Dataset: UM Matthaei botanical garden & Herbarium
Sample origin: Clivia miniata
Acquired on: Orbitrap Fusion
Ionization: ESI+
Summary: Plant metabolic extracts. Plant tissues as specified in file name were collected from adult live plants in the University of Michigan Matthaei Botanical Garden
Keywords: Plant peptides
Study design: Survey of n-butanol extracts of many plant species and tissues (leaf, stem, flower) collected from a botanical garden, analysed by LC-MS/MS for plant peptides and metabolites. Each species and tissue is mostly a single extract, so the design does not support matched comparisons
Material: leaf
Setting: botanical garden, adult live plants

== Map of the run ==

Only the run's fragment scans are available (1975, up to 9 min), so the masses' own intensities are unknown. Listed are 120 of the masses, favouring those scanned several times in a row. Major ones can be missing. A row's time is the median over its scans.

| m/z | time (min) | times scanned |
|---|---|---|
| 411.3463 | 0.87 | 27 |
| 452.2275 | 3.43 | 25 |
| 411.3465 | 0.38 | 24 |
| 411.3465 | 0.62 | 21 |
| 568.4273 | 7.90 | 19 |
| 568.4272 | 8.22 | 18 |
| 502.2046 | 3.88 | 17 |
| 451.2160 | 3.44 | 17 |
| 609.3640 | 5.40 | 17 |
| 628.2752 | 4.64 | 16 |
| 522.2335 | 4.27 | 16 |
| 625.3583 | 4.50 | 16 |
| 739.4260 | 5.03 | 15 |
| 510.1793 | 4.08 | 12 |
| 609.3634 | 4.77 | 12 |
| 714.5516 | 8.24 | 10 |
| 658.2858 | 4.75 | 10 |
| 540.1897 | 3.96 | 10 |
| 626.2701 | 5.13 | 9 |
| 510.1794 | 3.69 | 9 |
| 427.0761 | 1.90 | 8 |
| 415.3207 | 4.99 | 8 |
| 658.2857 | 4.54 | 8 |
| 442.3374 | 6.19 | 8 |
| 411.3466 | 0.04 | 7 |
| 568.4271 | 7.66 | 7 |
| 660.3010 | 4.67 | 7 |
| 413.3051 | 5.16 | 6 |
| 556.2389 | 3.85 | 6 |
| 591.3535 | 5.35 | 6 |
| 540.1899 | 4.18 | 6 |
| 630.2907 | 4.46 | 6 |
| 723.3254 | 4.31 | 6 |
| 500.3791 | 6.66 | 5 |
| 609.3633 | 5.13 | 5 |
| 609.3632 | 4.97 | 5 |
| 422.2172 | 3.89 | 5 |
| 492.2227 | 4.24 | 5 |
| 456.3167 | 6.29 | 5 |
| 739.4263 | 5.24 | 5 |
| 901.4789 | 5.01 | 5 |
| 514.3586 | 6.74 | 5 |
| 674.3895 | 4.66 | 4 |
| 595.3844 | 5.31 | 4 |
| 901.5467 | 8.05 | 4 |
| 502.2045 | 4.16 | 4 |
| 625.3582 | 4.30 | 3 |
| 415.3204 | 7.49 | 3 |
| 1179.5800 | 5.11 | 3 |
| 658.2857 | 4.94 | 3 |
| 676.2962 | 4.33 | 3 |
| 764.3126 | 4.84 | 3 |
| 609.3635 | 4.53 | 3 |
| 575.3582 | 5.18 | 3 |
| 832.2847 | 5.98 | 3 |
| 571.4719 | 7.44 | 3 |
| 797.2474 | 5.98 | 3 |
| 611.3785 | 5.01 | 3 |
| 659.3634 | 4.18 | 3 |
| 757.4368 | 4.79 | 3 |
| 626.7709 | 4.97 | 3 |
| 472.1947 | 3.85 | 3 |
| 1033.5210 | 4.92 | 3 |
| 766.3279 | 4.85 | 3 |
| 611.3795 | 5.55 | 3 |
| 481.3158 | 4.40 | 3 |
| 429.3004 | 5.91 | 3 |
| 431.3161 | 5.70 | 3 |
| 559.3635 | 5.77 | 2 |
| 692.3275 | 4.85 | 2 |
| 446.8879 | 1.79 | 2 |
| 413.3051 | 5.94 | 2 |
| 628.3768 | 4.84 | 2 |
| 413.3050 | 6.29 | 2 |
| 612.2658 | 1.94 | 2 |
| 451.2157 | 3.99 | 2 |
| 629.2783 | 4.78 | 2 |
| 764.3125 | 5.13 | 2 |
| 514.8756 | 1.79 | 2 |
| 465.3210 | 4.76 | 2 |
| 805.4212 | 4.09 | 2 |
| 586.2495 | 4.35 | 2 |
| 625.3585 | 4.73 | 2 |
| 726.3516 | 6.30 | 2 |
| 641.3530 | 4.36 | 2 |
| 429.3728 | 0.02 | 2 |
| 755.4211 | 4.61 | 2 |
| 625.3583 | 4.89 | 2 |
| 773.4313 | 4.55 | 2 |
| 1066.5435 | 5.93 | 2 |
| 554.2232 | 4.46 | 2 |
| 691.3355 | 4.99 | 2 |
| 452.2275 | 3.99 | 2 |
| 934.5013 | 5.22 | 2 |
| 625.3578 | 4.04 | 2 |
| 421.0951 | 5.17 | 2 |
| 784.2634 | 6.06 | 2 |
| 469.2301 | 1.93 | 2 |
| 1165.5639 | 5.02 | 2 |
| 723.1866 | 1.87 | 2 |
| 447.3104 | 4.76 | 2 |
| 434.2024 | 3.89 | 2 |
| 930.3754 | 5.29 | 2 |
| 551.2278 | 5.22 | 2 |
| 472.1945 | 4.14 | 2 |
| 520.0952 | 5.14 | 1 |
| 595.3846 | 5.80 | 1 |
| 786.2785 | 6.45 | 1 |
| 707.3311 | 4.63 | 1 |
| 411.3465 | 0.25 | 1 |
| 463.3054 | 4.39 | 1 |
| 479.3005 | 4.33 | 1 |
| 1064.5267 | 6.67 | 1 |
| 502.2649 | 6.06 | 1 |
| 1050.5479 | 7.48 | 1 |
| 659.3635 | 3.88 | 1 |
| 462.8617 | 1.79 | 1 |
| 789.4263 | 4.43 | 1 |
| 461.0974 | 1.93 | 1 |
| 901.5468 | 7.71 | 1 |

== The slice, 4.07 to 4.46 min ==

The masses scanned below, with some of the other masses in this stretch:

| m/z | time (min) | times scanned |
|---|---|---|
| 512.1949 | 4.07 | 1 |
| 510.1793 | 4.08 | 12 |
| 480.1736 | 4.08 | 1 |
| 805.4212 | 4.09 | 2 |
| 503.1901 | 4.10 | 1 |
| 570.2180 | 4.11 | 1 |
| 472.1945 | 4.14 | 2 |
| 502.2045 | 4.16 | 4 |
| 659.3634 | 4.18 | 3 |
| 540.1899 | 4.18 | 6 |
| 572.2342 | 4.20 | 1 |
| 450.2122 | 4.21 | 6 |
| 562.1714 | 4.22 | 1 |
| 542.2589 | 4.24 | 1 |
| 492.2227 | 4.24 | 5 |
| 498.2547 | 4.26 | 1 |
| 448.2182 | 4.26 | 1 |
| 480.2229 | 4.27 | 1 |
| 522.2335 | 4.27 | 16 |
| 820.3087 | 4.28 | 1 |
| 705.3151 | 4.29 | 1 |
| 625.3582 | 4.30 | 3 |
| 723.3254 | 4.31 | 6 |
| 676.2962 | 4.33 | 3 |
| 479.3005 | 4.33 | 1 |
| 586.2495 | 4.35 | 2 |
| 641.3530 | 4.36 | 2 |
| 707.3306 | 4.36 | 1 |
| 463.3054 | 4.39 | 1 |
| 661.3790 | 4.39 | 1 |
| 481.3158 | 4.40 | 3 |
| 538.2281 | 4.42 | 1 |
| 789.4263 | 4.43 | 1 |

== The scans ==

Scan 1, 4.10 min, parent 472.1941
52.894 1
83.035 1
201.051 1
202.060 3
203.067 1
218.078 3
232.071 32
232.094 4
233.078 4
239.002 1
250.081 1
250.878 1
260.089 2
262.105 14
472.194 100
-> Composition C23H31NNaO8+; not identified further. This ion alone may not settle the call.

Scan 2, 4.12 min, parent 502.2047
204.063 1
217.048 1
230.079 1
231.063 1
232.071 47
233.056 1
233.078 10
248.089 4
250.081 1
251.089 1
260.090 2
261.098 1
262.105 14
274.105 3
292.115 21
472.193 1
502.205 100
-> Ion C24H33NNaO9+, likely [M+Na]+ of C24H33NO9; structure open.
Candidates for C24H33NO9 [M+Na]+, with the chance of each: COc1cc(C(NCCO)C(CO)Oc2c(OC)cc(C=CCO)cc2OC)cc(OC)c1O (in silico), p=20%; something else, p=80%

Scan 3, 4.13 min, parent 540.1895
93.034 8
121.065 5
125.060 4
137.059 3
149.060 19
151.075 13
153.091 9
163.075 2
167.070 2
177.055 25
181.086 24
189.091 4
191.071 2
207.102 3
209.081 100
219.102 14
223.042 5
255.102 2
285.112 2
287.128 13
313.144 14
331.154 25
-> Fragments with one fitting formula: 93.034 C6H5O+. Formula candidates: C21H34NO15+ 0.44. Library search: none.

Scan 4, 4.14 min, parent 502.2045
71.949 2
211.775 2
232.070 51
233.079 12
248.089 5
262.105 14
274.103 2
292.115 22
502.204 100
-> Ion C24H33NNaO9+, likely [M+Na]+ of C24H33NO9; structure open.
Candidates for C24H33NO9 [M+Na]+, with the chance of each: COc1cc(C(NCCO)C(CO)Oc2c(OC)cc(C=CCO)cc2OC)cc(OC)c1O (in silico), p=20%; something else, p=80%

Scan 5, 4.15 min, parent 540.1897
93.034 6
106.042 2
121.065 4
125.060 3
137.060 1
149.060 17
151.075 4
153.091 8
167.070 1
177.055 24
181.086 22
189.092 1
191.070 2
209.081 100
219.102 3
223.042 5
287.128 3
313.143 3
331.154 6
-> Fragments with one fitting formula: 93.034 C6H5O+. Formula candidates: C21H34NO15+ 0.44. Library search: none.

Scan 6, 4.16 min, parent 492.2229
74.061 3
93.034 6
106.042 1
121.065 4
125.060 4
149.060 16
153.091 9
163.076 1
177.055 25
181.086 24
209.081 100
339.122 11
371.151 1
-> Ion C25H34NO9+, likely [M+NH4]+ of C25H30O9; structure open.

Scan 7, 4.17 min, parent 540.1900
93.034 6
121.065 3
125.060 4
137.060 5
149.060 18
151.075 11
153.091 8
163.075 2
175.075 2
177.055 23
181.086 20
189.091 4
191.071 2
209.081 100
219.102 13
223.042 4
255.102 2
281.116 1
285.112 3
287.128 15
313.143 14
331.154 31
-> Tentative composition C25H34NO10S+. This ion alone may not settle the call.

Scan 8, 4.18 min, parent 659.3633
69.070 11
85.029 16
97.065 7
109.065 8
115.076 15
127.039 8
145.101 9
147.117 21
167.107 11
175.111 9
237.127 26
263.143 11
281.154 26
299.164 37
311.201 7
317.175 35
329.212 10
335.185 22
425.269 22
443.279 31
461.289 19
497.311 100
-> Ion C33H55O13+, likely [M+H]+ of C33H54O13; structure open. Class: Steroids and steroid derivatives.

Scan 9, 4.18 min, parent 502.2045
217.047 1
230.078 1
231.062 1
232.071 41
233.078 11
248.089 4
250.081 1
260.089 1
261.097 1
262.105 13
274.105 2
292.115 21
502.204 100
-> Ion C24H33NNaO9+, likely [M+Na]+ of C24H33NO9; structure open.
Candidates for C24H33NO9 [M+Na]+, with the chance of each: COc1cc(C(NCCO)C(CO)Oc2c(OC)cc(C=CCO)cc2OC)cc(OC)c1O (in silico), p=20%; something else, p=80%

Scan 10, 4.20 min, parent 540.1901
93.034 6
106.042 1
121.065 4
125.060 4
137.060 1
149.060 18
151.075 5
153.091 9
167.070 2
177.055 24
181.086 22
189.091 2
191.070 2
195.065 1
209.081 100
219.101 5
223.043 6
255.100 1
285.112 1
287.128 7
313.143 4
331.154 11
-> Tentative composition C25H34NO10S+. This ion alone may not settle the call.

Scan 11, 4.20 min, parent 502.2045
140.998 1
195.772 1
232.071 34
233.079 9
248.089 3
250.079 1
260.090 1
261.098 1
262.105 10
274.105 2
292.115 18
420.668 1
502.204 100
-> Ion C24H33NNaO9+, likely [M+Na]+ of C24H33NO9; structure open.
Candidates for C24H33NO9 [M+Na]+, with the chance of each: COc1cc(C(NCCO)C(CO)Oc2c(OC)cc(C=CCO)cc2OC)cc(OC)c1O (in silico), p=20%; something else, p=80%

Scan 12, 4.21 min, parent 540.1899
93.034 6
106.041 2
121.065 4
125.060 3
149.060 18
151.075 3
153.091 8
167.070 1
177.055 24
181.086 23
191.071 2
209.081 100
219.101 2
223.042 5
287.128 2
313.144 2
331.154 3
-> Tentative composition C25H34NO10S+. This ion alone may not settle the call.

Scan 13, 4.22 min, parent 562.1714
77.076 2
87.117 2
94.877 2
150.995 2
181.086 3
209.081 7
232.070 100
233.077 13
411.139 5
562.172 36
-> Ion C25H33NNaO10S+, likely [M+Na]+ of C25H33NO10S; structure open.
Candidates for C25H33NO10S [M+Na]+, with the chance of each: COc1cc(C(SCC(N)C(=O)O)C(CO)Oc2c(OC)cc(C=CCO)cc2OC)cc(OC)c1O (in silico), p=15%; something else, p=85%

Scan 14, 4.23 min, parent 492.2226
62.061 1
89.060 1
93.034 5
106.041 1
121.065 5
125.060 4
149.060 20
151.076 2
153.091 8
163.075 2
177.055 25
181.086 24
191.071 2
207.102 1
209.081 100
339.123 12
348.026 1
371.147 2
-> Ion C25H34NO9+, likely [M+NH4]+ of C25H30O9; structure open.

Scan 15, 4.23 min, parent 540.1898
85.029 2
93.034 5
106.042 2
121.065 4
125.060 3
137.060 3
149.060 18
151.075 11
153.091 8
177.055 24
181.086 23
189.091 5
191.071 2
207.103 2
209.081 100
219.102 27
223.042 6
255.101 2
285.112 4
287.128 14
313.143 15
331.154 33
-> Comes out with scan 13, and together they fit one molecule, C25H33NO10S, as [M+Na]+ there and [M+H]+ here. The ion is then C25H34NO10S+.

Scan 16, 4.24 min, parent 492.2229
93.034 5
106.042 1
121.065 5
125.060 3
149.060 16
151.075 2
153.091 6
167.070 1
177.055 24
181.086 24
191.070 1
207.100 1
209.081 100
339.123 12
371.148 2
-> Ion C25H34NO9+, likely [M+NH4]+ of C25H30O9; structure open.

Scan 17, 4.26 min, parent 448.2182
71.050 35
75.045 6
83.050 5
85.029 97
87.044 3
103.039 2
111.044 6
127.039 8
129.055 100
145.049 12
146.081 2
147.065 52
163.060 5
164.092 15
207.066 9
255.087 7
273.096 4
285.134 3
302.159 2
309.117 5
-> [M+NH4]+ of C20H30O10; a weak lead is CC1OC(OC2C(O)C(CO)OC(OCCc3ccccc3)C2O)C(O)C(O)C1O or something close to it. Class: Organooxygen compounds.

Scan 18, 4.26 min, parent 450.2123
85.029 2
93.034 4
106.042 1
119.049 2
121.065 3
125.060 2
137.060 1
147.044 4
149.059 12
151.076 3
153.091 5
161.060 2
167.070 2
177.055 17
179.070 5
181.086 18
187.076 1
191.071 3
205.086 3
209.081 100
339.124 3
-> Ion C23H32NO8+, likely [M+NH4]+ of C23H28O8; structure open.

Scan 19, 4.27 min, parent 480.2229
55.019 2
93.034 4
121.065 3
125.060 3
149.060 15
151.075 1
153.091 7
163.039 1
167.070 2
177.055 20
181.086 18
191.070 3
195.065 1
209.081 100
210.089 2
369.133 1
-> Ion C24H34NO9+, likely [M+NH4]+ of C24H30O9; structure open.

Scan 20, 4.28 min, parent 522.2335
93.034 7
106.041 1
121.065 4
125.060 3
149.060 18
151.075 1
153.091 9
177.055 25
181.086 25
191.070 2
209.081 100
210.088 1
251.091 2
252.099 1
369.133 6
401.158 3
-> Ion C26H36NO10+, likely [M+NH4]+ of C26H32O10; structure open.

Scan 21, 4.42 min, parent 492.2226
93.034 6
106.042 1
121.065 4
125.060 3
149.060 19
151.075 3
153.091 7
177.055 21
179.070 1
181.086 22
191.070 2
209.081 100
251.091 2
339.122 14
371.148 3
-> Ion C25H34NO9+, likely [M+NH4]+ of C25H30O9; structure open.

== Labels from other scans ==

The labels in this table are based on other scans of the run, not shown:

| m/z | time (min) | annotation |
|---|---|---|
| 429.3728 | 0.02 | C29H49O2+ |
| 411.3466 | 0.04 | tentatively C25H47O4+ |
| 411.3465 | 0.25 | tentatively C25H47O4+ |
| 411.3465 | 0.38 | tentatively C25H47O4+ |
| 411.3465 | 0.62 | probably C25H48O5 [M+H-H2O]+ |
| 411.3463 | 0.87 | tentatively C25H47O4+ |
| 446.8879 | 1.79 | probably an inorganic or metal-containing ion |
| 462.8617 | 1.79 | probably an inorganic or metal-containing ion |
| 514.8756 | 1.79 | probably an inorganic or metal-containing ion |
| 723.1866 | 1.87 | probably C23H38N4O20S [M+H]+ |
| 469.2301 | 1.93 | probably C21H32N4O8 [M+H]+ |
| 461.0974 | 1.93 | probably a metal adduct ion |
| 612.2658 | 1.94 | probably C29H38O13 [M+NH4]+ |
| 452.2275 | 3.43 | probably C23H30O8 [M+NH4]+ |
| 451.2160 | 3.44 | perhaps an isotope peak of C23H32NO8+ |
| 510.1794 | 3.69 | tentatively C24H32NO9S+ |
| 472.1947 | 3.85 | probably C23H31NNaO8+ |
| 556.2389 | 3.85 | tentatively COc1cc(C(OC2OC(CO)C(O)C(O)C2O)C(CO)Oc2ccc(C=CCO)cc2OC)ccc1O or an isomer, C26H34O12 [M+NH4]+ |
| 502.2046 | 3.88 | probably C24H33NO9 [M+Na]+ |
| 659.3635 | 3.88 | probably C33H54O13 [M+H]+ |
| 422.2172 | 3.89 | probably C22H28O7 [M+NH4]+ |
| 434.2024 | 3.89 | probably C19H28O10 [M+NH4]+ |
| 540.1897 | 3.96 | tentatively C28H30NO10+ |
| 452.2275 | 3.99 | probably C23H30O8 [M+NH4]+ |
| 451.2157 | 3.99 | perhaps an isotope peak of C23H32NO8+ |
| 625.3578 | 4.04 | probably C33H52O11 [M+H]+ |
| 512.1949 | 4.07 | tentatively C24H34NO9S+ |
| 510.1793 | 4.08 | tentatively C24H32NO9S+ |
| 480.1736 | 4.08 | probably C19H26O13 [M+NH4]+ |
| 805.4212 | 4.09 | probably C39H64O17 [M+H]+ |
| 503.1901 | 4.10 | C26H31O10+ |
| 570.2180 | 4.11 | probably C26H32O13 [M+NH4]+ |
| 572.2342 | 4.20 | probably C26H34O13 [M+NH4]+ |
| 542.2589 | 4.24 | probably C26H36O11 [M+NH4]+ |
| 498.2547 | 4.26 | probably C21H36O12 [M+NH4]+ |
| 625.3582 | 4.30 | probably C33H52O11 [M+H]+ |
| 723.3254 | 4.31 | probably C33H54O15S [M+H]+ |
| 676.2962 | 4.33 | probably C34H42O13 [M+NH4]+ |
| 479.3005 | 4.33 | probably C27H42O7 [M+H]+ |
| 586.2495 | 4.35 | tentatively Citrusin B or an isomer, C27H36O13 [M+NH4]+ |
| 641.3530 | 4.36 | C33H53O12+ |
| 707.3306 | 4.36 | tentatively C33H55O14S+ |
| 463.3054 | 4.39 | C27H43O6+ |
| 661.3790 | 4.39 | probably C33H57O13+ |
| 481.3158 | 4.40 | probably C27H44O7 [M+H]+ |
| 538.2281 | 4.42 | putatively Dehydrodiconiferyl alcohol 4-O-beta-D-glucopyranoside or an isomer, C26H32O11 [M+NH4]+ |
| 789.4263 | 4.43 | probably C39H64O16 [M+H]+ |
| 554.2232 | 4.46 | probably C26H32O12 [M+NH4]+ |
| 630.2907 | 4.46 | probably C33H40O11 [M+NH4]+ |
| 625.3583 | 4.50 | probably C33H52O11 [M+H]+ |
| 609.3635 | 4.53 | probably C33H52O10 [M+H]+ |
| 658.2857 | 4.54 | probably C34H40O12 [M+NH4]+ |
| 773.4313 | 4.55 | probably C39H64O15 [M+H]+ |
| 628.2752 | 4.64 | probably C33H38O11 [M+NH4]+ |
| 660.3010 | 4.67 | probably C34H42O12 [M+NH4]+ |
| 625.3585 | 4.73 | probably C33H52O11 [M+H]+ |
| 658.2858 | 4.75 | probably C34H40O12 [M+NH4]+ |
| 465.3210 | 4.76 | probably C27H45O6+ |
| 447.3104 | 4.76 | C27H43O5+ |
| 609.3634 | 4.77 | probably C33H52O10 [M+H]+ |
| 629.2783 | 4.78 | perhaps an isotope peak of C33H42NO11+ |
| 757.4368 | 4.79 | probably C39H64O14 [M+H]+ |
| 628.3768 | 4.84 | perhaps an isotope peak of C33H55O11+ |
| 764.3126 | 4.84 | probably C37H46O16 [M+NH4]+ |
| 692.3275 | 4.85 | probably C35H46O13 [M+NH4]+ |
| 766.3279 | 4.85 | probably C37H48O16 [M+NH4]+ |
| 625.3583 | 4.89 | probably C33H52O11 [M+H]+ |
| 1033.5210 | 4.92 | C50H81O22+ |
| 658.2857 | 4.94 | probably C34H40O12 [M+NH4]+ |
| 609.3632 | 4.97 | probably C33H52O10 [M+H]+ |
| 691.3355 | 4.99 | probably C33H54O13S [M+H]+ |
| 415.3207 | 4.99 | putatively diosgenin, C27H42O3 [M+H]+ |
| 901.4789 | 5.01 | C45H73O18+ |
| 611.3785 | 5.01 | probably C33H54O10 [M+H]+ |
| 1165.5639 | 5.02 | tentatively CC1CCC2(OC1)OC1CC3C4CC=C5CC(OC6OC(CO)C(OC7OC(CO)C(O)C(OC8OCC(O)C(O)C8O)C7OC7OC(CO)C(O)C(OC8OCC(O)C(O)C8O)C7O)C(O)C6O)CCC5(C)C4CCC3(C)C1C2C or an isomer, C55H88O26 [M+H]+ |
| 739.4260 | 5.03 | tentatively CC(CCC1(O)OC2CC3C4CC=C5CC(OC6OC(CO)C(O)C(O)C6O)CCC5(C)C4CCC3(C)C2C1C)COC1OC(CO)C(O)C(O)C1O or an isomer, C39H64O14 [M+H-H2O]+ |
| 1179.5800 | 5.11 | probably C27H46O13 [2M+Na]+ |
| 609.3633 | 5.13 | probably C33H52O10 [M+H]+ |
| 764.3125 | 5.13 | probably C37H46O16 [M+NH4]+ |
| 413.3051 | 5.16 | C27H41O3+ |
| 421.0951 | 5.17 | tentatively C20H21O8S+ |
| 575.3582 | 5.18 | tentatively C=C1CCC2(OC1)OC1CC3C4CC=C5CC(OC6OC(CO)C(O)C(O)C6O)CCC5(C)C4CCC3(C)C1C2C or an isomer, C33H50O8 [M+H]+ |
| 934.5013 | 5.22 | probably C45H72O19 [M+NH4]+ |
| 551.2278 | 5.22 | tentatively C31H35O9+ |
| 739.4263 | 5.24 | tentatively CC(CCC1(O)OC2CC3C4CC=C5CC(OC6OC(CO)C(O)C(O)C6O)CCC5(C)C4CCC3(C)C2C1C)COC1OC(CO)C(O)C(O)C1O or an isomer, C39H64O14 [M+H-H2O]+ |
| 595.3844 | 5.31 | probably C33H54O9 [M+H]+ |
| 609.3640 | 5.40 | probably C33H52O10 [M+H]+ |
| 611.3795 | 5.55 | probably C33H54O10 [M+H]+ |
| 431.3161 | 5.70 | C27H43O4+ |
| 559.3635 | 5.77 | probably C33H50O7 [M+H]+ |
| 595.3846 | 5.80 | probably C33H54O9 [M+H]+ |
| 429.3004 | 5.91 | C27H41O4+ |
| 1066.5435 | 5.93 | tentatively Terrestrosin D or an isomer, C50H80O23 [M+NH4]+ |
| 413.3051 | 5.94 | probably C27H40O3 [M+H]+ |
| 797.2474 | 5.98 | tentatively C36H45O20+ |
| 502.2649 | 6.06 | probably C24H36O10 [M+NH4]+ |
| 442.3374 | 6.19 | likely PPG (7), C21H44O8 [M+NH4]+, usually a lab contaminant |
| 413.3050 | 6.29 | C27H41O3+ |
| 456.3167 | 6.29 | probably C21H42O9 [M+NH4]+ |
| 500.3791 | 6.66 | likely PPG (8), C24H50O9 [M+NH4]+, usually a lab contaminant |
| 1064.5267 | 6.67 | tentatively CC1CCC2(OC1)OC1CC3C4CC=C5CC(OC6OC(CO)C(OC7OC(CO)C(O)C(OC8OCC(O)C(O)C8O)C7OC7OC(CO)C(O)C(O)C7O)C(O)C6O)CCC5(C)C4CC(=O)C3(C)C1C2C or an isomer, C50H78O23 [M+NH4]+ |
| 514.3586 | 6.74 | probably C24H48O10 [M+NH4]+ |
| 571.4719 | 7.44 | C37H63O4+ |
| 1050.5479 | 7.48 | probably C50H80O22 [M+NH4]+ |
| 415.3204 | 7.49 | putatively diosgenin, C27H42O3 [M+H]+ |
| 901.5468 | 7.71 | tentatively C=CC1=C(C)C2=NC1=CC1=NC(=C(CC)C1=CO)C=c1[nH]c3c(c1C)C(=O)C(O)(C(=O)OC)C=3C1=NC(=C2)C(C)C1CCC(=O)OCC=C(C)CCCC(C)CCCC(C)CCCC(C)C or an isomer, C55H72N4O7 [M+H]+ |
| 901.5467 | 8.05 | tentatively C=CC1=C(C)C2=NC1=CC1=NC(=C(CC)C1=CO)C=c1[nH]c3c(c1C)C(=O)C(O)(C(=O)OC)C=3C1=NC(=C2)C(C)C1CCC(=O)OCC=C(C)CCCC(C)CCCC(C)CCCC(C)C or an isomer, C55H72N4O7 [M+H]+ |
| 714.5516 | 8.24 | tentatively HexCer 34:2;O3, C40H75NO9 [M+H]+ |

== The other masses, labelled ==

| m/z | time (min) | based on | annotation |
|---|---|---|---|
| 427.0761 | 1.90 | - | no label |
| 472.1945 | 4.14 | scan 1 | probably C23H31NNaO8+ |
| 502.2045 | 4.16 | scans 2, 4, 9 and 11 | probably C24H33NO9 [M+Na]+ |
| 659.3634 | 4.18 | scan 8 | probably C33H54O13 [M+H]+ |
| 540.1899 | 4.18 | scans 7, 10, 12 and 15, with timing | probably [M+H]+ of the molecule that gives 562.1714 (C25H33NO10S) |
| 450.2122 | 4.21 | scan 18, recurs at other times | probably C23H28O8 [M+NH4]+ (perhaps background, or a peak's tail) |
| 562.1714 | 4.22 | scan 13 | probably C25H33NO10S [M+Na]+ |
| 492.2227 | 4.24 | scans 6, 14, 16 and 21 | probably C25H30O9 [M+NH4]+ |
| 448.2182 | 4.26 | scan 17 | tentatively CC1OC(OC2C(O)C(CO)OC(OCCc3ccccc3)C2O)C(O)C(O)C1O or an isomer, C20H30O10 [M+NH4]+ |
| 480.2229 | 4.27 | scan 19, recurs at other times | probably C24H30O9 [M+NH4]+ (perhaps background, or a peak's tail) |
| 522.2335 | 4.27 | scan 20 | probably C26H32O10 [M+NH4]+ |
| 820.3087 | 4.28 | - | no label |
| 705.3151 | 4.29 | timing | probably [M+H-H2O]+ of the molecule that gives 723.3254 (C33H54O15S) |
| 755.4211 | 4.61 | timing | probably [M+H-H2O]+ of the molecule that gives 773.4313 (C39H64O15) |
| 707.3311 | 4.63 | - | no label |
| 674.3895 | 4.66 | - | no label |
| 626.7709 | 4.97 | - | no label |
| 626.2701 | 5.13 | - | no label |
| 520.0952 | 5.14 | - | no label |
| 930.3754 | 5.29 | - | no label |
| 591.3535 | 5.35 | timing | probably [M+H-H2O]+ of the molecule that gives 609.3640 (C33H52O10) |
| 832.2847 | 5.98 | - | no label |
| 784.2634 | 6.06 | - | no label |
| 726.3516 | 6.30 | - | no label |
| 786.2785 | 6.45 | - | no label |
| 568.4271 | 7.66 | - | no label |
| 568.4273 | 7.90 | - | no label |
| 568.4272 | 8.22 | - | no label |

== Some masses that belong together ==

- At 4.22 min, 2 masses probably come from one molecule, C25H33NO10S: 562.1714 [M+Na]+ and 540.1899 [M+H]+.
- At 4.31 min, 2 masses probably come from one molecule, C33H54O15S: 723.3254 [M+H]+ and 705.3151 [M+H-H2O]+.
- At 4.55 min, 2 masses probably come from one molecule, C39H64O15: 773.4313 [M+H]+ and 755.4211 [M+H-H2O]+.
- At 5.40 min, 2 masses probably come from one molecule, C33H52O10: 609.3640 [M+H]+ and 591.3535 [M+H-H2O]+.